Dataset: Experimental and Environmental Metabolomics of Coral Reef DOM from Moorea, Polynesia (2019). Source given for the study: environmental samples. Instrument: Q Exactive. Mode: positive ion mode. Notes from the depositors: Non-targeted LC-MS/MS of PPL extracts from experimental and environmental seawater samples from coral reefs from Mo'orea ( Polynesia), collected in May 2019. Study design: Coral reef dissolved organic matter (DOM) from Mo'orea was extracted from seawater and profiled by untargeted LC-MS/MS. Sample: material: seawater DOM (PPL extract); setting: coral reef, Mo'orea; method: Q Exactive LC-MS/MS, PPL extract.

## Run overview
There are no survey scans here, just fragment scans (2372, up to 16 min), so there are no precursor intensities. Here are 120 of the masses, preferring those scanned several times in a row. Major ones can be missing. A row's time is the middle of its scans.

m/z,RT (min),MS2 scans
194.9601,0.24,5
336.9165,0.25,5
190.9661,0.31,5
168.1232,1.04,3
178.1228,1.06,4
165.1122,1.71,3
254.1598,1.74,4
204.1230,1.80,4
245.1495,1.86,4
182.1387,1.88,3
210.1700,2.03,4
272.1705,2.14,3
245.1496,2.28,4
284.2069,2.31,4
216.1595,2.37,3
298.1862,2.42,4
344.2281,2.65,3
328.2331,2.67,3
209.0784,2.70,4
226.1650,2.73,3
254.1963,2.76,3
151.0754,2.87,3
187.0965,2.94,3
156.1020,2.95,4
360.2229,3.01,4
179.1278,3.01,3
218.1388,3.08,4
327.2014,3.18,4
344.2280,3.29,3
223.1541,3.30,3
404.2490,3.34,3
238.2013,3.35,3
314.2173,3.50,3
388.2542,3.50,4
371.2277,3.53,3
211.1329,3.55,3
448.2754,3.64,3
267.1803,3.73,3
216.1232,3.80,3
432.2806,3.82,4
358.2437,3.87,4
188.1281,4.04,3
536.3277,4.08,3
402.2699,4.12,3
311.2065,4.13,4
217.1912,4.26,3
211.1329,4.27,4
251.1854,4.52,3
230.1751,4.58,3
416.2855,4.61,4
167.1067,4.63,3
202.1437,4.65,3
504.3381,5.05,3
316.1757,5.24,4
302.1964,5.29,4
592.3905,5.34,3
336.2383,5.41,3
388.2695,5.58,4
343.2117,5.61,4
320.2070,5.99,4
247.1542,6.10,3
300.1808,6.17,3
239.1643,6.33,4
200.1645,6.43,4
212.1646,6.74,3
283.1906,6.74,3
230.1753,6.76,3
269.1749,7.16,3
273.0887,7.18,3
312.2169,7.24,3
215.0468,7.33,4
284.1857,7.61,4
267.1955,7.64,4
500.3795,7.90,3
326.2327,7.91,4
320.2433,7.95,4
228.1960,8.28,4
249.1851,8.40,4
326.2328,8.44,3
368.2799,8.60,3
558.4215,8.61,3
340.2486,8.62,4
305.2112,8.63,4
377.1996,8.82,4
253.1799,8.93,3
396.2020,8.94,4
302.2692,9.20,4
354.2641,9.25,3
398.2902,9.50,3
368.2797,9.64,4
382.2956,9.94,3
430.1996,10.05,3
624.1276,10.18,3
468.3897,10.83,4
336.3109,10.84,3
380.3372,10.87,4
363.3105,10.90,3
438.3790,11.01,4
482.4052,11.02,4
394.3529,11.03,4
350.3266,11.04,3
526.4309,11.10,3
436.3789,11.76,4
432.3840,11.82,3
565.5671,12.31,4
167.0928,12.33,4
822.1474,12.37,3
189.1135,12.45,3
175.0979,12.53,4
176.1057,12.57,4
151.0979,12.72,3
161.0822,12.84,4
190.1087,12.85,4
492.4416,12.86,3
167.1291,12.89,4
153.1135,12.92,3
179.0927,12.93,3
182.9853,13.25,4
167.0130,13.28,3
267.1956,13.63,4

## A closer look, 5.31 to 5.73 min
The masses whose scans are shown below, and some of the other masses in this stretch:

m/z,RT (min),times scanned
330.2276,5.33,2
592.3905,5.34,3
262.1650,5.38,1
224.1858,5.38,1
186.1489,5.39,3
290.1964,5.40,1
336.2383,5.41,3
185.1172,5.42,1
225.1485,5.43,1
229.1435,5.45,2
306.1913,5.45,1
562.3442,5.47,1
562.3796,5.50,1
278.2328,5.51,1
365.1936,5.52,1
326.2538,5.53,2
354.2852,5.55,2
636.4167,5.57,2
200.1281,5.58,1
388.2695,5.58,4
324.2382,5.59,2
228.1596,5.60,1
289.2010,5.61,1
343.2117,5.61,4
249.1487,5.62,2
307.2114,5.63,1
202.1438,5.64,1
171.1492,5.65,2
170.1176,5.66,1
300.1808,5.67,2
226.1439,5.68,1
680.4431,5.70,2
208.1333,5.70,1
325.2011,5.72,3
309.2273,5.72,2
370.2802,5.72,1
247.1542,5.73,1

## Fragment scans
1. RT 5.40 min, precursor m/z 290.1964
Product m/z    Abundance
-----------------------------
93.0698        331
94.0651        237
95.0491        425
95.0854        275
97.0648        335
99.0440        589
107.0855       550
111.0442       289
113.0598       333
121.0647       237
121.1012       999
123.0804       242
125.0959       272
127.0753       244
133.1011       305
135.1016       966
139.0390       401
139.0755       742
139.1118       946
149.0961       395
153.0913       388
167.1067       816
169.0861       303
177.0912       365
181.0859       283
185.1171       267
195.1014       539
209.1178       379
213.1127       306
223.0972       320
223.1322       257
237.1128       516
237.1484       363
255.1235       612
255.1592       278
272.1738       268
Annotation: Composition C14H28NO5+; not identified further. (p = 0.98).
Peak assignments:
255.1592 = C14H23O4+
237.1484 = C14H21O3+
223.1322 = C13H19O3+
213.1127 = C11H17O4+
209.1178 = C12H17O3+
195.1014 = C11H15O3+
185.1171 = C10H17O3+
177.0912 = C11H13O2+
153.0913 = C9H13O2+
149.0961 = C10H13O+
139.1118 = C9H15O+
139.0755 = C8H11O2+
139.0390 = C7H7O3+
135.1016 = C6H15O3+
133.1011 = C10H13+
127.0753 = C7H11O2+
125.0959 = C8H13O+
123.0804 = C8H11O+
121.1012 = C9H13+
121.0647 = C8H9O+
113.0598 = C6H9O2+
111.0442 = C6H7O2+
107.0855 = C8H11+
99.0440 = C5H7O2+
97.0648 = C6H9O+
95.0854 = C7H11+
95.0491 = C6H7O+
93.0698 = C7H9+

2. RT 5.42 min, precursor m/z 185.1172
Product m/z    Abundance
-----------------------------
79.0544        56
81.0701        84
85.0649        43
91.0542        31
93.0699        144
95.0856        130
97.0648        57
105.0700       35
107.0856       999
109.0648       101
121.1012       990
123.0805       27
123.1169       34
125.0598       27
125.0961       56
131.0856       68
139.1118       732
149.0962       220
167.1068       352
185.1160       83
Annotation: Composition C10H17O3+; not identified further. (p = 1.00).
Peak assignments:
185.1160 = C10H17O3+ (precursor)
167.1068 = C10H15O2+
149.0962 = C10H13O+
139.1118 = C9H15O+
131.0856 = C10H11+
125.0961 = C8H13O+
121.1012 = C9H13+
109.0648 = C7H9O+
107.0856 = C8H11+
97.0648 = C6H9O+
95.0856 = C7H11+
93.0699 = C7H9+
85.0649 = C5H9O+
81.0701 = C6H9+
79.0544 = C6H7+

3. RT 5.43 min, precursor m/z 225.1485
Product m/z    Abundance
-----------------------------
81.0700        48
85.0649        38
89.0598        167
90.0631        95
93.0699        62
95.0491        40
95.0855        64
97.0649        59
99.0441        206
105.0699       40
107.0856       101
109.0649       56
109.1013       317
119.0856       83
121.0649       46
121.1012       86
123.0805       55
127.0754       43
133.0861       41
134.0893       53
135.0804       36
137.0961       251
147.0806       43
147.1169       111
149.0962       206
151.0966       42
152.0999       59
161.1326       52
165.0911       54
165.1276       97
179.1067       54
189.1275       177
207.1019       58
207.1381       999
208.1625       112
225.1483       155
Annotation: Ion C13H21O3+, likely [M+H]+ of C13H20O3; structure open. (p = 0.89).
Peak assignments:
225.1483 = C13H21O3+ (precursor)
207.1381 = C13H19O2+
189.1275 = C13H17O+
179.1067 = C11H15O2+
165.1276 = C11H17O+
165.0911 = C10H13O2+
161.1326 = C12H17+
149.0962 = C10H13O+
147.1169 = C11H15+
147.0806 = C10H11O+
137.0961 = C9H13O+
127.0754 = C7H11O2+
123.0805 = C8H11O+
121.1012 = C9H13+
121.0649 = C8H9O+
119.0856 = C9H11+
109.1013 = C8H13+
109.0649 = C7H9O+
107.0856 = C8H11+
99.0441 = C5H7O2+
97.0649 = C6H9O+
95.0855 = C7H11+
95.0491 = C6H7O+
93.0699 = C7H9+
81.0700 = C6H9+

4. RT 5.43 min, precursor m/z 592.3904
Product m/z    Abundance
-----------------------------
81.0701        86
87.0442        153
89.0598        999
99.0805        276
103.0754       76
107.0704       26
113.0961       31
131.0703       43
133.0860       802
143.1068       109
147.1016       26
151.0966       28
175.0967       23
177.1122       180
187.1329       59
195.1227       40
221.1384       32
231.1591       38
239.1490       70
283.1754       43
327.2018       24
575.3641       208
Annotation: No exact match. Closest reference: dodecaethylene glycol, OCCOCCOCCOCCOCCOCCOCCOCCOCCOCCOCCOCCO ([M+NH4]+ 564.3590), shifted by +28.0313 (+C2H4). Formula C26H54O13, [M+NH4]+. Treat the relationship as a lead only.
Peak assignments:
575.3641 = C26H55O13+
221.1384 = C10H21O5+
177.1122 = C8H17O4+
175.0967 = C8H15O4+
133.0860 = C6H13O3+
131.0703 = C6H11O3+
89.0598 = C4H9O2+
87.0442 = C4H7O2+

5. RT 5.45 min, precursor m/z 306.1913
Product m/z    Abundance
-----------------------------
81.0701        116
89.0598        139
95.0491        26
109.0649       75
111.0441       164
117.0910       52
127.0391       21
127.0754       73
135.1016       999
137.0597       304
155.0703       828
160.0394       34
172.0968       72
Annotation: Ion C14H28NO6+, likely [M+NH4]+ of C14H24O6; structure open. (p = 0.96).
Peak assignments:
172.0968 = C8H14NO3+
155.0703 = C8H11O3+
137.0597 = C8H9O2+
135.1016 = C6H15O3+
127.0754 = C7H11O2+
117.0910 = C6H13O2+
111.0441 = C6H7O2+
109.0649 = C7H9O+
89.0598 = C4H9O2+
81.0701 = C6H9+

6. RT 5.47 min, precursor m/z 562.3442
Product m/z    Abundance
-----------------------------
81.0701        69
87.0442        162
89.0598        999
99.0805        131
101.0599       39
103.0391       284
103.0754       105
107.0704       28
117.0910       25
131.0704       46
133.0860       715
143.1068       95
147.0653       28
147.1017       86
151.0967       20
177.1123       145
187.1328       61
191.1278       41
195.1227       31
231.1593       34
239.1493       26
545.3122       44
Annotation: Ion C24H52NO13+, likely [M+NH4]+ of C24H48O13; structure open. (p = 0.99).
Peak assignments:
191.1278 = C9H19O4+
187.1328 = C10H19O3+
177.1123 = C8H17O4+
147.1017 = C7H15O3+
143.1068 = C8H15O2+
133.0860 = C6H13O3+
131.0704 = C6H11O3+
103.0754 = C5H11O2+
103.0391 = C4H7O3+
99.0805 = C6H11O+
89.0598 = C4H9O2+
87.0442 = C4H7O2+
81.0701 = C6H9+

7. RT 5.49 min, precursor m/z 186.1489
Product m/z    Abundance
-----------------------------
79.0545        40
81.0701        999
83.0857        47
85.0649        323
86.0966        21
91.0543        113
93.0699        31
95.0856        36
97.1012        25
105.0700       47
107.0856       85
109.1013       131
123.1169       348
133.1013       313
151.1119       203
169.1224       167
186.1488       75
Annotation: Composition C10H20NO2+; not identified further. (p = 1.00).
Peak assignments:
186.1488 = C10H20NO2+ (precursor)
169.1224 = C10H17O2+
151.1119 = C10H15O+
133.1013 = C10H13+
123.1169 = C9H15+
109.1013 = C8H13+
107.0856 = C8H11+
105.0700 = C8H9+
91.0543 = C7H7+
85.0649 = C5H9O+
83.0857 = C6H11+
81.0701 = C6H9+
79.0545 = C6H7+

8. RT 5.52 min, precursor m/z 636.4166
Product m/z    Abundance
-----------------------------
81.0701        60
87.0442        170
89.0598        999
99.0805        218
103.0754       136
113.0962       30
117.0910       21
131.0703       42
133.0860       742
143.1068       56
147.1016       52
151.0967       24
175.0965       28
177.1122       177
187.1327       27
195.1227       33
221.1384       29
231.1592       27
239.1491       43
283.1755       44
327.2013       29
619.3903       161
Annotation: Ion C28H62NO14+, likely [M+NH4]+ of C28H58O14; structure open. (p = 0.99).
Peak assignments:
619.3903 = C28H59O14+
283.1755 = C12H27O7+
239.1491 = C10H23O6+
177.1122 = C8H17O4+
147.1016 = C7H15O3+
143.1068 = C8H15O2+
133.0860 = C6H13O3+
131.0703 = C6H11O3+
103.0754 = C5H11O2+
99.0805 = C6H11O+
89.0598 = C4H9O2+
87.0442 = C4H7O2+
81.0701 = C6H9+

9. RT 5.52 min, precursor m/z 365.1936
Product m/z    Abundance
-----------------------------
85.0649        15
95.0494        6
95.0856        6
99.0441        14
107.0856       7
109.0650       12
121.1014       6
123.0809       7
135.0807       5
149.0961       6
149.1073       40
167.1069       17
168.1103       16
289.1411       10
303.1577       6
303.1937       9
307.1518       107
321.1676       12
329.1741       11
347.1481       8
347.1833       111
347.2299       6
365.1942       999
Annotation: Ion C18H30NaO6+, likely [M+Na]+ of C18H30O6; structure open. (p = 0.93).
Structure candidates for C18H30O6 [M+Na]+, most likely first:
2,3-Dinor-TXB2 (LMFA03030003), CCCCCC(O)C=CC1OC(O)CC(O)C1CC=CCC(=O)O 0.06
2,3-Dinor-6-keto-prostaglandin F1 a, CCCCCC(O)C=CC1C(O)CC(O)C1CC(=O)CCC(=O)O 0.05
other 0.89
Peak assignments:
365.1942 = C18H30NaO6+ (precursor)
347.1833 = C18H28NaO5+
321.1676 = C16H26NaO5+
307.1518 = C15H24NaO5+
303.1937 = C17H28NaO3+
303.1577 = C16H24NaO4+
289.1411 = C15H22NaO4+
167.1069 = C10H15O2+
149.0961 = C10H13O+
135.0807 = C9H11O+
123.0809 = C8H11O+
121.1014 = C9H13+
109.0650 = C7H9O+
107.0856 = C8H11+
99.0441 = C5H7O2+
95.0856 = C7H11+
95.0494 = C6H7O+
85.0649 = C5H9O+

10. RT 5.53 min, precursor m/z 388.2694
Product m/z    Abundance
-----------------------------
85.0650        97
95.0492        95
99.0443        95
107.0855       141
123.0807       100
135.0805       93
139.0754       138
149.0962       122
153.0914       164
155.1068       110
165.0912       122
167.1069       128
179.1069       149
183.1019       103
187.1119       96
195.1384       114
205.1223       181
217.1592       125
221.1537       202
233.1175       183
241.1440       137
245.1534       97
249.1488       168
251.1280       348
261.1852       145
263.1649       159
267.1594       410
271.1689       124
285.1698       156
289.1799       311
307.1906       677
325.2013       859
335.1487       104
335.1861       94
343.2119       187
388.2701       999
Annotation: Ion formula probably C20H38NO6+. (p = 0.52).
Peak assignments:
388.2701 = C20H38NO6+ (precursor)
343.2119 = C18H31O6+
325.2013 = C18H29O5+
307.1906 = C18H27O4+
289.1799 = C18H25O3+
285.1698 = C15H25O5+
271.1689 = C18H23O2+
261.1852 = C17H25O2+
241.1440 = C13H21O4+
205.1223 = C13H17O2+
195.1384 = C12H19O2+
187.1119 = C13H15O+
183.1019 = C10H15O3+
179.1069 = C11H15O2+
167.1069 = C10H15O2+
165.0912 = C10H13O2+
155.1068 = C9H15O2+
153.0914 = C9H13O2+
149.0962 = C10H13O+
139.0754 = C8H11O2+
135.0805 = C9H11O+
123.0807 = C8H11O+
107.0855 = C8H11+
99.0443 = C5H7O2+
95.0492 = C6H7O+
85.0650 = C5H9O+

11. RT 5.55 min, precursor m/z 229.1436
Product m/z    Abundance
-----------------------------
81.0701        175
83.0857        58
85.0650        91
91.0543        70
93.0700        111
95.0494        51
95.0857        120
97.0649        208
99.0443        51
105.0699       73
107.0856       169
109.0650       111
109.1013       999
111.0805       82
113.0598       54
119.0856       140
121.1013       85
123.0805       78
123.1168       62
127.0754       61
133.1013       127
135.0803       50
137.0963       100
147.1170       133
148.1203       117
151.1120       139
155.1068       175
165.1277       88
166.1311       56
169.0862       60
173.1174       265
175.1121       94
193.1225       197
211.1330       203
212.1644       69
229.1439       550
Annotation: Ion C12H21O4+, likely [M+H]+ of C12H20O4; structure open. (p = 0.78).
Peak assignments:
229.1439 = C12H21O4+ (precursor)
211.1330 = C12H19O3+
193.1225 = C12H17O2+
175.1121 = C12H15O+
173.1174 = C9H17O3+
169.0862 = C9H13O3+
165.1277 = C11H17O+
155.1068 = C9H15O2+
151.1120 = C10H15O+
147.1170 = C11H15+
137.0963 = C9H13O+
135.0803 = C9H11O+
133.1013 = C10H13+
127.0754 = C7H11O2+
123.1168 = C9H15+
123.0805 = C8H11O+
121.1013 = C9H13+
119.0856 = C9H11+
113.0598 = C6H9O2+
111.0805 = C7H11O+
109.1013 = C8H13+
109.0650 = C7H9O+
107.0856 = C8H11+
105.0699 = C8H9+
99.0443 = C5H7O2+
97.0649 = C6H9O+
95.0857 = C7H11+
95.0494 = C6H7O+
93.0700 = C7H9+
91.0543 = C7H7+
85.0650 = C5H9O+
83.0857 = C6H11+
81.0701 = C6H9+

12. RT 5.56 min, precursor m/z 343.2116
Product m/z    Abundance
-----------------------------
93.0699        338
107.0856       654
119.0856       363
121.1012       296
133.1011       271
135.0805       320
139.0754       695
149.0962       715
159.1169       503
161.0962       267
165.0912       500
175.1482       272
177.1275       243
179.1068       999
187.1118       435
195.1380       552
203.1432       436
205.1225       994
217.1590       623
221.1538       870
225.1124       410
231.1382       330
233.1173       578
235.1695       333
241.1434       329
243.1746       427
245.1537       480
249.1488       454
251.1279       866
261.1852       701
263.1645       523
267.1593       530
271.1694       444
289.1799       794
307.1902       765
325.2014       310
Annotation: Appears at about the same time as scan 9, and together they fit one molecule, C18H30O6, as [M+Na]+ there and [M+H]+ here. The ion is then C18H31O6+.
Peak assignments:
325.2014 = C18H29O5+
307.1902 = C18H27O4+
289.1799 = C18H25O3+
271.1694 = C18H23O2+
267.1593 = C15H23O4+
263.1645 = C16H23O3+
261.1852 = C17H25O2+
249.1488 = C15H21O3+
245.1537 = C16H21O2+
243.1746 = C17H23O+
241.1434 = C13H21O4+
235.1695 = C15H23O2+
231.1382 = C15H19O2+
225.1124 = C12H17O4+
221.1538 = C14H21O2+
217.1590 = C15H21O+
195.1380 = C12H19O2+
187.1118 = C13H15O+
179.1068 = C11H15O2+
177.1275 = C12H17O+
175.1482 = C13H19+
165.0912 = C10H13O2+
161.0962 = C11H13O+
159.1169 = C12H15+
149.0962 = C10H13O+
139.0754 = C8H11O2+
135.0805 = C9H11O+
133.1011 = C10H13+
121.1012 = C9H13+
119.0856 = C9H11+
107.0856 = C8H11+
93.0699 = C7H9+

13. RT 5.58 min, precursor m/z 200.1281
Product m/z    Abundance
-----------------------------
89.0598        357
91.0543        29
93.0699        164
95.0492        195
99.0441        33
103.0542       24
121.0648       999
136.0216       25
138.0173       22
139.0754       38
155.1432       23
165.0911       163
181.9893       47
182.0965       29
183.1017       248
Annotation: Composition C10H18NO3+; not identified further. (p = 1.00).
Peak assignments:
183.1017 = C10H15O3+
165.0911 = C10H13O2+
121.0648 = C8H9O+
95.0492 = C6H7O+
93.0699 = C7H9+
89.0598 = C4H9O2+

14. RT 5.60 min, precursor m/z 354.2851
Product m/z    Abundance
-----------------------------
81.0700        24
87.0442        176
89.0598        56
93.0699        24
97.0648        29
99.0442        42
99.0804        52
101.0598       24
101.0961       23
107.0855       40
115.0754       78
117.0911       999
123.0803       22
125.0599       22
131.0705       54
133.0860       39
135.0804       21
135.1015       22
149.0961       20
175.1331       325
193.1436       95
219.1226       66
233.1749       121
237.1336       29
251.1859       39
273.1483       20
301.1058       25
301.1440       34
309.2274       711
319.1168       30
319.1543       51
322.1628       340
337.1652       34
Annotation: Ion formula probably C17H40NO6+. (p = 0.56).
Peak assignments:
309.2274 = C15H33O6+
193.1436 = C9H21O4+
175.1331 = C9H19O3+
131.0705 = C6H11O3+
117.0911 = C6H13O2+
115.0754 = C6H11O2+
107.0855 = C8H11+
99.0804 = C6H11O+
99.0442 = C5H7O2+
89.0598 = C4H9O2+
87.0442 = C4H7O2+

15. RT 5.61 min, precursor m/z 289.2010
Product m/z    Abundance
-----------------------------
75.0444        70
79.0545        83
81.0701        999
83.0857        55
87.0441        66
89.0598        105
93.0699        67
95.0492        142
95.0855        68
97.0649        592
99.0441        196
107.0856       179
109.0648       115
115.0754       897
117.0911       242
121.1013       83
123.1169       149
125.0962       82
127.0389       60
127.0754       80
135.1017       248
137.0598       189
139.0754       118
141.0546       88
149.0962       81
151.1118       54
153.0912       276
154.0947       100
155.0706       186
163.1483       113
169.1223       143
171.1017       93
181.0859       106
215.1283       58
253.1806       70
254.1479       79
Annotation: Ion formula probably C15H29O5+. (p = 0.87).
Peak assignments:
253.1806 = C15H25O3+
215.1283 = C11H19O4+
171.1017 = C9H15O3+
169.1223 = C10H17O2+
163.1483 = C12H19+
155.0706 = C8H11O3+
153.0912 = C9H13O2+
151.1118 = C10H15O+
149.0962 = C10H13O+
141.0546 = C7H9O3+
139.0754 = C8H11O2+
137.0598 = C8H9O2+
135.1017 = C6H15O3+
127.0754 = C7H11O2+
127.0389 = C6H7O3+
125.0962 = C8H13O+
123.1169 = C9H15+
121.1013 = C9H13+
117.0911 = C6H13O2+
115.0754 = C6H11O2+
109.0648 = C7H9O+
107.0856 = C8H11+
99.0441 = C5H7O2+
97.0649 = C6H9O+
95.0855 = C7H11+
95.0492 = C6H7O+
93.0699 = C7H9+
89.0598 = C4H9O2+
87.0441 = C4H7O2+
83.0857 = C6H11+
81.0701 = C6H9+
79.0545 = C6H7+
75.0444 = C3H7O2+

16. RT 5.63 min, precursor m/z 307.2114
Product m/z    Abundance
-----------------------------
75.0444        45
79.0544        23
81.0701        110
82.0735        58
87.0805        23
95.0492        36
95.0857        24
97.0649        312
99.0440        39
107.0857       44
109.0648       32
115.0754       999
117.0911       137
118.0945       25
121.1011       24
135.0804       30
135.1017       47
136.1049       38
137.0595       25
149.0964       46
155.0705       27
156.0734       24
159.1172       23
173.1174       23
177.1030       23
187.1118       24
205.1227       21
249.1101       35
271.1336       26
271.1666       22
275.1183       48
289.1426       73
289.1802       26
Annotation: Ion C15H31O6+, likely [M+H]+ of C15H30O6; structure open. (p = 0.81).
Peak assignments:
149.0964 = C10H13O+
135.1017 = C6H15O3+
117.0911 = C6H13O2+
115.0754 = C6H11O2+
107.0857 = C8H11+
97.0649 = C6H9O+
81.0701 = C6H9+
75.0444 = C3H7O2+

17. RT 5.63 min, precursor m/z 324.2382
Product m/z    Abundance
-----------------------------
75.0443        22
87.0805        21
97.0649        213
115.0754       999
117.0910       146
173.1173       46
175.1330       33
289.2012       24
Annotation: Elutes with scan 16, and together they fit one molecule, C15H30O6, as [M+H]+ there and [M+NH4]+ here. So this ion is probably C15H34NO6+.
Peak assignments:
173.1173 = C9H17O3+
117.0910 = C6H13O2+
115.0754 = C6H11O2+
97.0649 = C6H9O+

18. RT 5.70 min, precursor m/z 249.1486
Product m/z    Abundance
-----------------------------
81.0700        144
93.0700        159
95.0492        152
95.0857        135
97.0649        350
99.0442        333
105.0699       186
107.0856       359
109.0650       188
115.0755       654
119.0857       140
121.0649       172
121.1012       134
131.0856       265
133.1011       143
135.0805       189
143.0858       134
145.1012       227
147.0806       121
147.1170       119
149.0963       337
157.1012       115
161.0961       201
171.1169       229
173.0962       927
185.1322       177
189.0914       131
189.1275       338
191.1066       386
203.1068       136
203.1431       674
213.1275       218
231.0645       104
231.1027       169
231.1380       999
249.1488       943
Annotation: Composition C15H21O3+; not identified further. (p = 1.00).
Peak assignments:
249.1488 = C15H21O3+ (precursor)
231.1380 = C15H19O2+
213.1275 = C15H17O+
203.1431 = C14H19O+
203.1068 = C13H15O2+
191.1066 = C12H15O2+
189.1275 = C13H17O+
189.0914 = C12H13O2+
185.1322 = C14H17+
173.0962 = C12H13O+
171.1169 = C13H15+
161.0961 = C11H13O+
157.1012 = C12H13+
149.0963 = C10H13O+
147.1170 = C11H15+
147.0806 = C10H11O+
145.1012 = C11H13+
143.0858 = C11H11+
135.0805 = C9H11O+
133.1011 = C10H13+
131.0856 = C10H11+
121.1012 = C9H13+
121.0649 = C8H9O+
119.0857 = C9H11+
115.0755 = C6H11O2+
109.0650 = C7H9O+
107.0856 = C8H11+
105.0699 = C8H9+
99.0442 = C5H7O2+
97.0649 = C6H9O+
95.0857 = C7H11+
95.0492 = C6H7O+
93.0700 = C7H9+
81.0700 = C6H9+

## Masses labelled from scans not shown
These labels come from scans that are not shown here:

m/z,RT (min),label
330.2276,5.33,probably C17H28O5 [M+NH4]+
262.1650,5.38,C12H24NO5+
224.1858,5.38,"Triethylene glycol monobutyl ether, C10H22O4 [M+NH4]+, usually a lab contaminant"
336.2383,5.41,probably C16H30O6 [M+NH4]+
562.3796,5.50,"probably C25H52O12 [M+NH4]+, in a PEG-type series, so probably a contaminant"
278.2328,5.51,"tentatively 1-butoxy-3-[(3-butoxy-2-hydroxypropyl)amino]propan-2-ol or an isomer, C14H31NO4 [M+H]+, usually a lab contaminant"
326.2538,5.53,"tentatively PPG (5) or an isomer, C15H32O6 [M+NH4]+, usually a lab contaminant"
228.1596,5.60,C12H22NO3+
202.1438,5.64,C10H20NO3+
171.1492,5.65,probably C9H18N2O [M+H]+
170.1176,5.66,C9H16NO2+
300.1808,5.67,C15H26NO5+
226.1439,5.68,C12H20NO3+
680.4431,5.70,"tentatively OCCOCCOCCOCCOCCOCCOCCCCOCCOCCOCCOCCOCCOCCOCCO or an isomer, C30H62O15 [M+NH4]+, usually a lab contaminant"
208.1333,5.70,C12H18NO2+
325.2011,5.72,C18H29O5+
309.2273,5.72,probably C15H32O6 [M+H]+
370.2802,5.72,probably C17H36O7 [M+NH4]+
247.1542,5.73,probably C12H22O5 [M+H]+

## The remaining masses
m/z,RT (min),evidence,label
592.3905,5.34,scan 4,"probably C26H54O13 [M+NH4]+, in a PEG-type series, so probably a contaminant"
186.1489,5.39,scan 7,C10H20NO2+
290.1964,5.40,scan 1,C14H28NO5+
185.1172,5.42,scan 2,C10H17O3+
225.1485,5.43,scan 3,probably C13H20O3 [M+H]+
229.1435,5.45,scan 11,probably C12H20O4 [M+H]+
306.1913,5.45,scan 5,probably C14H24O6 [M+NH4]+
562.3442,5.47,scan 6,probably C24H48O13 [M+NH4]+
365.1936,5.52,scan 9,probably C18H30O6 [M+Na]+
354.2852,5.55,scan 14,tentatively C17H40NO6+
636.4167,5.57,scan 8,"probably C28H58O14 [M+NH4]+, in a PEG-type series, so probably a contaminant"
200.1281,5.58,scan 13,C10H18NO3+
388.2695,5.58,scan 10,tentatively C20H38NO6+
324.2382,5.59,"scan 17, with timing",probably [M+NH4]+ of the molecule that gives 307.2114 (C15H30O6)
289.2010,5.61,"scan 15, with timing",probably [M+H-H2O]+ of the molecule that gives 307.2114 (C15H30O6)
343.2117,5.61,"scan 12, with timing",probably [M+H]+ of the molecule that gives 365.1936 (C18H30O6)
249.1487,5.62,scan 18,C15H21O3+
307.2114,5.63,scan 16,probably C15H30O6 [M+H]+

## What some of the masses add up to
- At 5.52 min, 2 masses probably come from one molecule, C18H30O6: 365.1936 [M+Na]+ and 343.2117 [M+H]+.
- At 5.63 min, 3 masses probably come from one molecule, C15H30O6: 307.2114 [M+H]+, 324.2382 [M+NH4]+ and 289.2010 [M+H-H2O]+.